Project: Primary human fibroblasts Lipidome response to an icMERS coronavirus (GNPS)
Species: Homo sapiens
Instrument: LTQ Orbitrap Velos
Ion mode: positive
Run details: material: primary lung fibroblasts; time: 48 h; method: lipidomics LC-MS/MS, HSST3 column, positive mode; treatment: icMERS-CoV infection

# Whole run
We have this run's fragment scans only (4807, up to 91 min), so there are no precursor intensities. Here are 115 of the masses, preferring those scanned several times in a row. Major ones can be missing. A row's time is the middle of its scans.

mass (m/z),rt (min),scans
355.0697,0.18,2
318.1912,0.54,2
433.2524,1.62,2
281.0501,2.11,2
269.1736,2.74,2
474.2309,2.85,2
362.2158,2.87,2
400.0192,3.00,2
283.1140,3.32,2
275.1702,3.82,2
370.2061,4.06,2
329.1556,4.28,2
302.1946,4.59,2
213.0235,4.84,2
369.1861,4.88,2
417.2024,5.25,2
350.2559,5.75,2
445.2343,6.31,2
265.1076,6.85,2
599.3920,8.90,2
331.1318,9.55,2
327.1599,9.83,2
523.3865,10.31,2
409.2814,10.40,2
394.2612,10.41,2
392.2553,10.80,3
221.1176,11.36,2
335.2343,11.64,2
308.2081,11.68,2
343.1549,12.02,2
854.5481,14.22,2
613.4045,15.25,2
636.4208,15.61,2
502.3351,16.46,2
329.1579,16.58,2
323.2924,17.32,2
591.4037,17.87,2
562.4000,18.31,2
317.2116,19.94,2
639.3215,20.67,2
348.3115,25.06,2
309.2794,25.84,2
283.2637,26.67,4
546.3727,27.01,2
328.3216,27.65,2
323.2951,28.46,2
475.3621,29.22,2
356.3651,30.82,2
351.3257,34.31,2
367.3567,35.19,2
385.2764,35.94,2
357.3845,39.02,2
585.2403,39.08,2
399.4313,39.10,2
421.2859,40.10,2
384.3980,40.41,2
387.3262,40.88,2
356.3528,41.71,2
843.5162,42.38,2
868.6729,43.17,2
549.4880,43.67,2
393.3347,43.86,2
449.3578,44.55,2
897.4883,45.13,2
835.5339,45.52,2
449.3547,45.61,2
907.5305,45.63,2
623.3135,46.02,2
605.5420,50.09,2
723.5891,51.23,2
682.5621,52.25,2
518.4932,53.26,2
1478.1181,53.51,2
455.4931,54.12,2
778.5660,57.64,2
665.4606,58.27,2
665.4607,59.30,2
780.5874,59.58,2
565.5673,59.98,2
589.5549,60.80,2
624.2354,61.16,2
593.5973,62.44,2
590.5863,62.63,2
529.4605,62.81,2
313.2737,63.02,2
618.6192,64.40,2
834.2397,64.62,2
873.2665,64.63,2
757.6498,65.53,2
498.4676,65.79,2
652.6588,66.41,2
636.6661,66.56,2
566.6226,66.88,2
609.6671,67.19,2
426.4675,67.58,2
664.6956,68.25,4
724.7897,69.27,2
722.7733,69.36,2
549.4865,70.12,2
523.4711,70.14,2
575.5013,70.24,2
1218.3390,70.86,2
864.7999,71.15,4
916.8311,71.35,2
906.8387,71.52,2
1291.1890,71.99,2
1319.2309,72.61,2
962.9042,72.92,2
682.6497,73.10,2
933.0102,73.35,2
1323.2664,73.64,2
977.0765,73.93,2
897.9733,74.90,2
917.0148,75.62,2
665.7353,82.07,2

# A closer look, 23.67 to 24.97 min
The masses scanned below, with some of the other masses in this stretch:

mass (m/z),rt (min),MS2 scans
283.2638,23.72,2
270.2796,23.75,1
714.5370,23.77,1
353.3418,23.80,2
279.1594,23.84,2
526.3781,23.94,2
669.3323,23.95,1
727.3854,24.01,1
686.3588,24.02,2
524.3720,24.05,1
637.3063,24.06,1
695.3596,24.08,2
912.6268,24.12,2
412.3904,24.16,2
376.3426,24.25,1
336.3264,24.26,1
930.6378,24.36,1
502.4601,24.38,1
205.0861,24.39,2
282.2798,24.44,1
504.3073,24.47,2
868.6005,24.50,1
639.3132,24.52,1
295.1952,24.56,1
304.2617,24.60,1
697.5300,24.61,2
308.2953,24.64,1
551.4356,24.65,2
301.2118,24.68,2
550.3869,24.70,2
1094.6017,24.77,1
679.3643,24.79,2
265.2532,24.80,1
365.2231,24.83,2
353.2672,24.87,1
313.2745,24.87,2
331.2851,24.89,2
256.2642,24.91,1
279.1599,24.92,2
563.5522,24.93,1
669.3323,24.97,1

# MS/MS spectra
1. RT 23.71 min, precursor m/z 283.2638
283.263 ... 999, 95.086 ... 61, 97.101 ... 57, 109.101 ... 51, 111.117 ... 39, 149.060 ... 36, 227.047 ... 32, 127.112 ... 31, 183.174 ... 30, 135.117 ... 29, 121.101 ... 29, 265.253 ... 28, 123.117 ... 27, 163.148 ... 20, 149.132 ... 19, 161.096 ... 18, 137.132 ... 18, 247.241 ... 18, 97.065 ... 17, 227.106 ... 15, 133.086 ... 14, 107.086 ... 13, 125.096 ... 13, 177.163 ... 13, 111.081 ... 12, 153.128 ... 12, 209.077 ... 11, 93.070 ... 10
Ion C18H35O2+, likely [M+H]+ of C18H34O2; structure open.
Peak formulas, by exact mass:
93.070: C7H9+
95.086: C7H11+
97.065: C6H9O+
97.101: C7H13+
107.086: C8H11+
109.101: C8H13+
111.081: C7H11O+
111.117: C8H15+
121.101: C9H13+
123.117: C9H15+
125.096: C8H13O+
127.112: C8H15O+
135.117: C10H15+
137.132: C10H17+
149.132: C11H17+
153.128: C10H17O+
183.174: C12H23O+
247.241: C18H31+ loss of 2 H2O
265.253: C18H33O+ loss of H2O
283.263: C18H35O2+ precursor

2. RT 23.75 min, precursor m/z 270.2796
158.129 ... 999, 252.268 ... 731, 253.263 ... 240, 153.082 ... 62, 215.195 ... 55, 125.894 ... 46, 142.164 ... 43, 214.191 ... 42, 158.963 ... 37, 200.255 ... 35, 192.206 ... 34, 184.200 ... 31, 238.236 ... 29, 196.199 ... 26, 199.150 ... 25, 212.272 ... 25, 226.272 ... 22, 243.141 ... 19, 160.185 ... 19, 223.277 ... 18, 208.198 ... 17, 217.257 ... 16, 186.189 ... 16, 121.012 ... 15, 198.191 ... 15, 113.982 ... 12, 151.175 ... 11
Ion C17H36NO+, likely [M+H]+ of C17H35NO; structure open.

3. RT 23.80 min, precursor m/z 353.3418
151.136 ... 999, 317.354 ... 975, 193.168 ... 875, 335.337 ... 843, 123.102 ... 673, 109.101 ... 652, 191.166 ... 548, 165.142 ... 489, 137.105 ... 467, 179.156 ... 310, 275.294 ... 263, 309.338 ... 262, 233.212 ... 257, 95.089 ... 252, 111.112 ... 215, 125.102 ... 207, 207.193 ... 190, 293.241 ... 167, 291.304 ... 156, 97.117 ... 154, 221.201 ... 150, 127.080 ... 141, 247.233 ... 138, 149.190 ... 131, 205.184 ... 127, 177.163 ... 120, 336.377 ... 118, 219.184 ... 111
The ion is C23H45O2+. A better scan would help confirm this. Much of the strong signal is not assigned to this ion.

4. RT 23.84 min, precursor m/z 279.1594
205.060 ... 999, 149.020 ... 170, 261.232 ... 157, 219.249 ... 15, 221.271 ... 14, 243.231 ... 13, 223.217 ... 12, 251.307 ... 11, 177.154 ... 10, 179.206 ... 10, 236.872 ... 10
The ion is C16H23O4+. A better scan would help confirm this. Much of the strong signal is not assigned to this ion.

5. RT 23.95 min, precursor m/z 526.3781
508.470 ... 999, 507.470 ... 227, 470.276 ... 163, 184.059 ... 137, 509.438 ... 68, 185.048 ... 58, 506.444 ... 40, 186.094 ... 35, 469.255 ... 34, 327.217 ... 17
Ion formula probably C26H55NO7P+. What was isolated is the M+2 isotope of that ion.

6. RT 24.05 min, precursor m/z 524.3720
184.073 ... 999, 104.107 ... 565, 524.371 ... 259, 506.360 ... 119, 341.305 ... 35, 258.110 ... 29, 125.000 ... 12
Level 3: LPC 18:0 | C26H54NO7P | [M+H]+.
Peak formulas, by exact mass:
104.107: C5H14NO+
184.073: C5H15NO4P+
506.360: C26H53NO6P+ loss of H2O
524.371: C26H55NO7P+ precursor

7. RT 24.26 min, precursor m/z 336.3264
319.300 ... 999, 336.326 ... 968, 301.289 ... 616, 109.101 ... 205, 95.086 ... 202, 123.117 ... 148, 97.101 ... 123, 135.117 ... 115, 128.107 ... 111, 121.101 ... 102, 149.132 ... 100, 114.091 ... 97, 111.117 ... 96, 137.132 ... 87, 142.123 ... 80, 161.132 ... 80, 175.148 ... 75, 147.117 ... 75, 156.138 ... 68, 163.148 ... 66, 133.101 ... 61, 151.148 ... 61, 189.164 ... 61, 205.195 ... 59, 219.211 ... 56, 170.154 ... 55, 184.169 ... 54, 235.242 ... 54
The ion is C22H42NO+.
Peak formulas, by exact mass:
95.086: C7H11+
97.101: C7H13+
109.101: C8H13+
111.117: C8H15+
114.091: C6H12NO+
121.101: C9H13+
123.117: C9H15+
128.107: C7H14NO+
133.101: C10H13+
135.117: C10H15+
137.132: C10H17+
142.123: C8H16NO+
147.117: C11H15+
149.132: C11H17+
151.148: C11H19+
156.138: C9H18NO+
161.132: C12H17+
163.148: C12H19+
170.154: C10H20NO+
175.148: C13H19+
184.169: C11H22NO+
205.195: C15H25+
219.211: C16H27+
235.242: C17H31+
301.289: C22H37+ loss of H2O + NH3
319.300: C22H39O+ loss of NH3
336.326: C22H42NO+ precursor

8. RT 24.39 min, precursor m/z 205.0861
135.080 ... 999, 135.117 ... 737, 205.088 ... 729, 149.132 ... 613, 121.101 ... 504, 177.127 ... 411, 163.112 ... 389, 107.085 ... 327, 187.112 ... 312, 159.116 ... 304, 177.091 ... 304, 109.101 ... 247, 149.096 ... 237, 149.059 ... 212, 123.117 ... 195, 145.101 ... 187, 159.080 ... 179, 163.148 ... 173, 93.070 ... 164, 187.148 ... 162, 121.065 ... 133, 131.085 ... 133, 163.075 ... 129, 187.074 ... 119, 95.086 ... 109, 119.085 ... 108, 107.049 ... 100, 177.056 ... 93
The ion is C12H13O3+.
Peak formulas, by exact mass:
93.070: C7H9+
107.049: C7H7O+ loss of C5H6O2
107.085: C8H11+ loss of C4H2O3
119.085: C9H11+ loss of C3H2O3
121.065: C8H9O+ loss of C4H4O2
121.101: C9H13+ loss of C3O3
131.085: C10H11+ loss of C2H2O3
135.080: C9H11O+ loss of C3H2O2
149.059: C9H9O2+ loss of C3H4O
149.096: C10H13O+ loss of C2O2
159.080: C11H11O+ loss of CH2O2
163.075: C10H11O2+ loss of C2H2O
177.056: C10H9O3+ loss of C2H4
177.091: C11H13O2+ loss of CO
187.074: C12H11O2+ loss of H2O
205.088: C12H13O3+ precursor

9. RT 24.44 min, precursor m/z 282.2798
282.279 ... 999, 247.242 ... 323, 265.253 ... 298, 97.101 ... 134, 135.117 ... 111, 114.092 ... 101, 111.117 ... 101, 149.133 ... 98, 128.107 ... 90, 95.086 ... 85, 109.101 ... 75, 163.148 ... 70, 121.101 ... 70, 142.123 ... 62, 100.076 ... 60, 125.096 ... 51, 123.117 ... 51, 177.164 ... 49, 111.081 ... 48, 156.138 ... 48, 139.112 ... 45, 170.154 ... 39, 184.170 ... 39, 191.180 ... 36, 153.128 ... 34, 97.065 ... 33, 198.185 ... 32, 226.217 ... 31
C18H35NO, seen as [M+H]+: FA 18:1 amide. Double-bond position and branching are not determined.
Peak formulas, by exact mass:
95.086: C7H11+
97.065: C6H9O+
97.101: C7H13+
100.076: C5H10NO+
109.101: C8H13+
111.081: C7H11O+
111.117: C8H15+
114.092: C6H12NO+
121.101: C9H13+
123.117: C9H15+
125.096: C8H13O+
128.107: C7H14NO+
135.117: C10H15+
139.112: C9H15O+
142.123: C8H16NO+
149.133: C11H17+
153.128: C10H17O+
156.138: C9H18NO+
170.154: C10H20NO+
184.170: C11H22NO+ loss of C7H14
198.185: C12H24NO+ loss of C6H12
226.217: C14H28NO+ loss of C4H8
247.242: C18H31+ loss of H2O + NH3
265.253: C18H33O+ loss of NH3
282.279: C18H36NO+ precursor

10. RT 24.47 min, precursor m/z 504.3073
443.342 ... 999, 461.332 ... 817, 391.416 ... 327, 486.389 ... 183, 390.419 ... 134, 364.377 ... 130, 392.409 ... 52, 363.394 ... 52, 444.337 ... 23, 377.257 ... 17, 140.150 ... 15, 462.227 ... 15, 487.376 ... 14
The ion is C23H48NNaO7P+. A better scan would help confirm this. Much of the strong signal is not assigned to this ion.

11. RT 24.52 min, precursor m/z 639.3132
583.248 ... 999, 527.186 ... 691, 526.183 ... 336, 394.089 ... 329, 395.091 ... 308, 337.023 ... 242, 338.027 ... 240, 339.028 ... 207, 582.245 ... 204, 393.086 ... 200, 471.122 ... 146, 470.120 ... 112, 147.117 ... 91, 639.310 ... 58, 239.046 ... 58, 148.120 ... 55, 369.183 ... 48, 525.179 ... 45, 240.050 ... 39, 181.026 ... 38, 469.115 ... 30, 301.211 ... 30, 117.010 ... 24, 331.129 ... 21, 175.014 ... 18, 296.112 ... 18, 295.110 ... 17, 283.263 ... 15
Neutral losses: C4H8 to 583.248. Fragments with one fitting formula: 147.117 C11H15+.

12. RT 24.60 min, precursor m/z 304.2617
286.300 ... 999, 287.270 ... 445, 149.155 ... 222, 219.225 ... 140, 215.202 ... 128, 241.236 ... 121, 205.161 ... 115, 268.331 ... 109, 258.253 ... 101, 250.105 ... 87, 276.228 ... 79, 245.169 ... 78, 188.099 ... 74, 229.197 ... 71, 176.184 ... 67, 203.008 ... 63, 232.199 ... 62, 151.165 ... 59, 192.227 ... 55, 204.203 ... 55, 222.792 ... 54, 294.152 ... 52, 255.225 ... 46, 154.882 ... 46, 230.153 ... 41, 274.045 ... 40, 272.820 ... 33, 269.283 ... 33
Ion formula probably C18H35NNaO+. Another ion of the same compound would help confirm this.

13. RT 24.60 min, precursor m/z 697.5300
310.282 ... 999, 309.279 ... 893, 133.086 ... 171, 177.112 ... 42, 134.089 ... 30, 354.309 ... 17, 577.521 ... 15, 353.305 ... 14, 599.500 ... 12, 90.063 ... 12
Ion C36H74NO11+, likely [M+NH4]+ of C36H70O11; structure open. What was isolated is the M+1 isotope of that ion.

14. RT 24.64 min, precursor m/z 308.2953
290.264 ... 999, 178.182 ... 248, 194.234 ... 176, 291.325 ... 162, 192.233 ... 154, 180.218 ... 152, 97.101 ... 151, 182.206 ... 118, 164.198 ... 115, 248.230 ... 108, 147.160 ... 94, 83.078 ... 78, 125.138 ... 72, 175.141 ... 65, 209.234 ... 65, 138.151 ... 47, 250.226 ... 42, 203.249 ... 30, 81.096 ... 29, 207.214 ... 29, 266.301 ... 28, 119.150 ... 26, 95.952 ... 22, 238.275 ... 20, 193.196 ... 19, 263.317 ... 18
The ion is C20H38NO+. A better scan would help confirm this.

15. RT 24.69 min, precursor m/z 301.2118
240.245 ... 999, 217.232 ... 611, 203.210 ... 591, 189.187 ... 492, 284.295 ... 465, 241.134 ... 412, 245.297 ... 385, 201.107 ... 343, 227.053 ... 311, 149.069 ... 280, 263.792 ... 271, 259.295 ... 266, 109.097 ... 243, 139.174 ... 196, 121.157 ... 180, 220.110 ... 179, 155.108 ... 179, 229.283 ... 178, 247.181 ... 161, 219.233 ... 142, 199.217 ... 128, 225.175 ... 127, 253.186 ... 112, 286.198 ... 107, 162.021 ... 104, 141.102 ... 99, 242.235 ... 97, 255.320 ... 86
Neutral losses: 3 H2O to 247.181. Fragments with one fitting formula: 155.108 C9H15O2+.

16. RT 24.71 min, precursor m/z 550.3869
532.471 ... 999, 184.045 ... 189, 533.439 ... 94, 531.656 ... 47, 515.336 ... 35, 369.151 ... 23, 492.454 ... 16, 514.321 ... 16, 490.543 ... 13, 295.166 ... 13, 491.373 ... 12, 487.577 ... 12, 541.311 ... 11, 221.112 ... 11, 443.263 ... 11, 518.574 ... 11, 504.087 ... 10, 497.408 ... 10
Ion formula probably C28H57NO7P+.

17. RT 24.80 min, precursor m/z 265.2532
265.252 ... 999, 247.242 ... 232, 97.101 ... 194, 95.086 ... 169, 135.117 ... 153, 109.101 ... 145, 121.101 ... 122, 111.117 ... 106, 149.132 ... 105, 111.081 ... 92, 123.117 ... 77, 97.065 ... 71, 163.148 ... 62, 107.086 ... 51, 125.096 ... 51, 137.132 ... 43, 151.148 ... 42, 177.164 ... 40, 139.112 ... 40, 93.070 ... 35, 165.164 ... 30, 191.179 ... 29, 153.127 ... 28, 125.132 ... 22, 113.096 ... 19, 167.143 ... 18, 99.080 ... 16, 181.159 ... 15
The ion is C18H33O+.
Peak formulas, by exact mass:
93.070: C7H9+
95.086: C7H11+
97.065: C6H9O+
97.101: C7H13+
99.080: C6H11O+
107.086: C8H11+
109.101: C8H13+
111.081: C7H11O+
111.117: C8H15+
113.096: C7H13O+
121.101: C9H13+
123.117: C9H15+
125.096: C8H13O+
125.132: C9H17+
135.117: C10H15+
137.132: C10H17+
139.112: C9H15O+
149.132: C11H17+
151.148: C11H19+
153.127: C10H17O+
163.148: C12H19+
165.164: C12H21+
167.143: C11H19O+ loss of C7H14
177.164: C13H21+ loss of C5H12O
181.159: C12H21O+ loss of C6H12
191.179: C14H23+ loss of C4H10O
247.242: C18H31+ loss of H2O
265.252: C18H33O+ precursor

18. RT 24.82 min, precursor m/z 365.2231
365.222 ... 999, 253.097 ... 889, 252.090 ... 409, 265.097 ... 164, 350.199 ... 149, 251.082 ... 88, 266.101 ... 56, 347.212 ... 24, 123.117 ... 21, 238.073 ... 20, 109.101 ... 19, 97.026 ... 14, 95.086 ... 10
[M+H]+ of C23H28N2O2; a weak lead is 1-(methylamino)-4-(octylamino)anthracene-9,10-dione, CCCCCCCCNc1ccc(NC)c2c1C(=O)c1ccccc1C2=O or something close to it.
Chance of each structure for C23H28N2O2 [M+H]+:
1-(methylamino)-4-(octylamino)anthracene-9,10-dione, CCCCCCCCNc1ccc(NC)c2c1C(=O)c1ccccc1C2=O, p=40%
1-(2-ethylhexylamino)-4-(methylamino)anthracene-9,10-dione, CCCCC(CC)CNc1ccc(NC)c2c1C(=O)c1ccccc1C2=O, p=3%
none of these, p=57%
Peak formulas, by exact mass:
251.082: C15H11N2O2+
253.097: C15H13N2O2+
265.097: C16H13N2O2+
365.222: C23H29N2O2+ precursor

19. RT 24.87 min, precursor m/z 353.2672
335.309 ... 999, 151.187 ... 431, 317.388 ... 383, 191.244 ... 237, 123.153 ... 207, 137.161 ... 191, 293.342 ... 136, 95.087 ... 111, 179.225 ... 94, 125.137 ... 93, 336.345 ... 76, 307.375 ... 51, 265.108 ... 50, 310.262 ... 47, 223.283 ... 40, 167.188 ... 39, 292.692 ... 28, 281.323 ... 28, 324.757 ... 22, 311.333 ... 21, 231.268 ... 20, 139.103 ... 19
Ion formula probably C19H38NaO4+. Another ion of the same compound would help confirm this.

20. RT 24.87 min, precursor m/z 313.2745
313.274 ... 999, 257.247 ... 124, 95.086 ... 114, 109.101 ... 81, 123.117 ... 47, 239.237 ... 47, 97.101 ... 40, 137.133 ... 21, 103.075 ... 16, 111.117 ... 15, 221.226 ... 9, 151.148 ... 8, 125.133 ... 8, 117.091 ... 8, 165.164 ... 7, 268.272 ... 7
Probably MG 16:0, C19H38O4, as [M+H-H2O]+.
Peak formulas, by exact mass:
95.086: C7H11+
97.101: C7H13+
103.075: C5H11O2+
109.101: C8H13+
111.117: C8H15+
117.091: C6H13O2+
123.117: C9H15+
125.133: C9H17+
137.133: C10H17+
151.148: C11H19+
165.164: C12H21+
221.226: C16H29+ loss of C3H8O3
239.237: C16H31O+ loss of C3H6O2
257.247: C16H33O2+ loss of C3H4O
313.274: C19H37O3+ precursor

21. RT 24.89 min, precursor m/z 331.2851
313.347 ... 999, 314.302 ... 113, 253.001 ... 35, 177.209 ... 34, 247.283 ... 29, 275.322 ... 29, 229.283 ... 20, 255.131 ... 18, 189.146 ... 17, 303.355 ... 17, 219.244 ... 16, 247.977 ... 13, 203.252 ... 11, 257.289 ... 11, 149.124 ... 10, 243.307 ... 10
Ion formula probably C19H39O4+. A better scan would help confirm this. Much of the strong signal is not assigned to this ion.

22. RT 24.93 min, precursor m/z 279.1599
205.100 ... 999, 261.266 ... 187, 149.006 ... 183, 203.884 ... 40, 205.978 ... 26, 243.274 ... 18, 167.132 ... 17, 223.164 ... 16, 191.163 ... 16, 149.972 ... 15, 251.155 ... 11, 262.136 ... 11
The ion is C16H23O4+. A better scan would help confirm this.

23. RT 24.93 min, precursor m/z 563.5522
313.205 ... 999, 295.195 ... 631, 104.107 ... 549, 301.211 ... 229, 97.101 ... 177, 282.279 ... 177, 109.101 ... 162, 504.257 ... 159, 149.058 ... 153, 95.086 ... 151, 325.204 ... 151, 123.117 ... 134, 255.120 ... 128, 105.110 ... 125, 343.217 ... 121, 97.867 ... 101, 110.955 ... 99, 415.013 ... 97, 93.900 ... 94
Fragments with one fitting formula: 123.117 C9H15+, 109.101 C8H13+, 104.107 C5H14NO+, 97.101 C7H13+, 95.086 C7H11+. Often a marker: 104.107 (choline); isomers are possible.

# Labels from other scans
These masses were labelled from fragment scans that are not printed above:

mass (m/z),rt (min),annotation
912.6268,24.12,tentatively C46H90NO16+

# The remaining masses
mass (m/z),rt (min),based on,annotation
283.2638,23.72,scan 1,probably C18H34O2 [M+H]+
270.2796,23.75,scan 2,probably C17H35NO [M+H]+
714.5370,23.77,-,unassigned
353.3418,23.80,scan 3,probably C23H45O2+ (the spectrum may be mixed)
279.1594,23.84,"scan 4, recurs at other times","probably C16H23O4+ (the spectrum may be mixed) (perhaps background, or a peak's tail)"
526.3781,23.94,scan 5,perhaps an isotope peak of C26H55NO7P+
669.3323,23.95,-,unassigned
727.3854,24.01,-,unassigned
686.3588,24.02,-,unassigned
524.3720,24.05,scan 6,"LPC 18:0, C26H54NO7P [M+H]+"
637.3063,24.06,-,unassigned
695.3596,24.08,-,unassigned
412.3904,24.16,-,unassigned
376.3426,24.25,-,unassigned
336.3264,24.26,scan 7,C22H42NO+
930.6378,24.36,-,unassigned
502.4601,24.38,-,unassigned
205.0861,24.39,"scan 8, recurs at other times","C12H13O3+ (perhaps background, or a peak's tail)"
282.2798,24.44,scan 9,"putatively FA 18:1 amide, C18H35NO [M+H]+, usually a lab contaminant"
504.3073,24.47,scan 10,probably C23H48NNaO7P+ (the spectrum may be mixed)
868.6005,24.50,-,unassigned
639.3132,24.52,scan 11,unassigned
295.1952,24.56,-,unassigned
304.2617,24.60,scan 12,tentatively C18H35NNaO+
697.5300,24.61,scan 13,perhaps an isotope peak of C36H74NO11+
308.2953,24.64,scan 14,probably C20H38NO+
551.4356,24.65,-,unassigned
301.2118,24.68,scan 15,unassigned
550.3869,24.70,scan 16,tentatively C28H57NO7P+
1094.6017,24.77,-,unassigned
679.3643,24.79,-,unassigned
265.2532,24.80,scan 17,C18H33O+
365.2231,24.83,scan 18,"tentatively 1-(methylamino)-4-(octylamino)anthracene-9,10-dione or an isomer, C23H28N2O2 [M+H]+, usually a lab contaminant"
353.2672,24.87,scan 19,tentatively C19H38NaO4+
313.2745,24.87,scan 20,"likely MG 16:0, C19H38O4 [M+H-H2O]+"
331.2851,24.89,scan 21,tentatively C19H39O4+ (the spectrum may be mixed)
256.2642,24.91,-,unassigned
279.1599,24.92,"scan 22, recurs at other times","probably C16H23O4+ (perhaps background, or a peak's tail)"
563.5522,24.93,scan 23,unassigned
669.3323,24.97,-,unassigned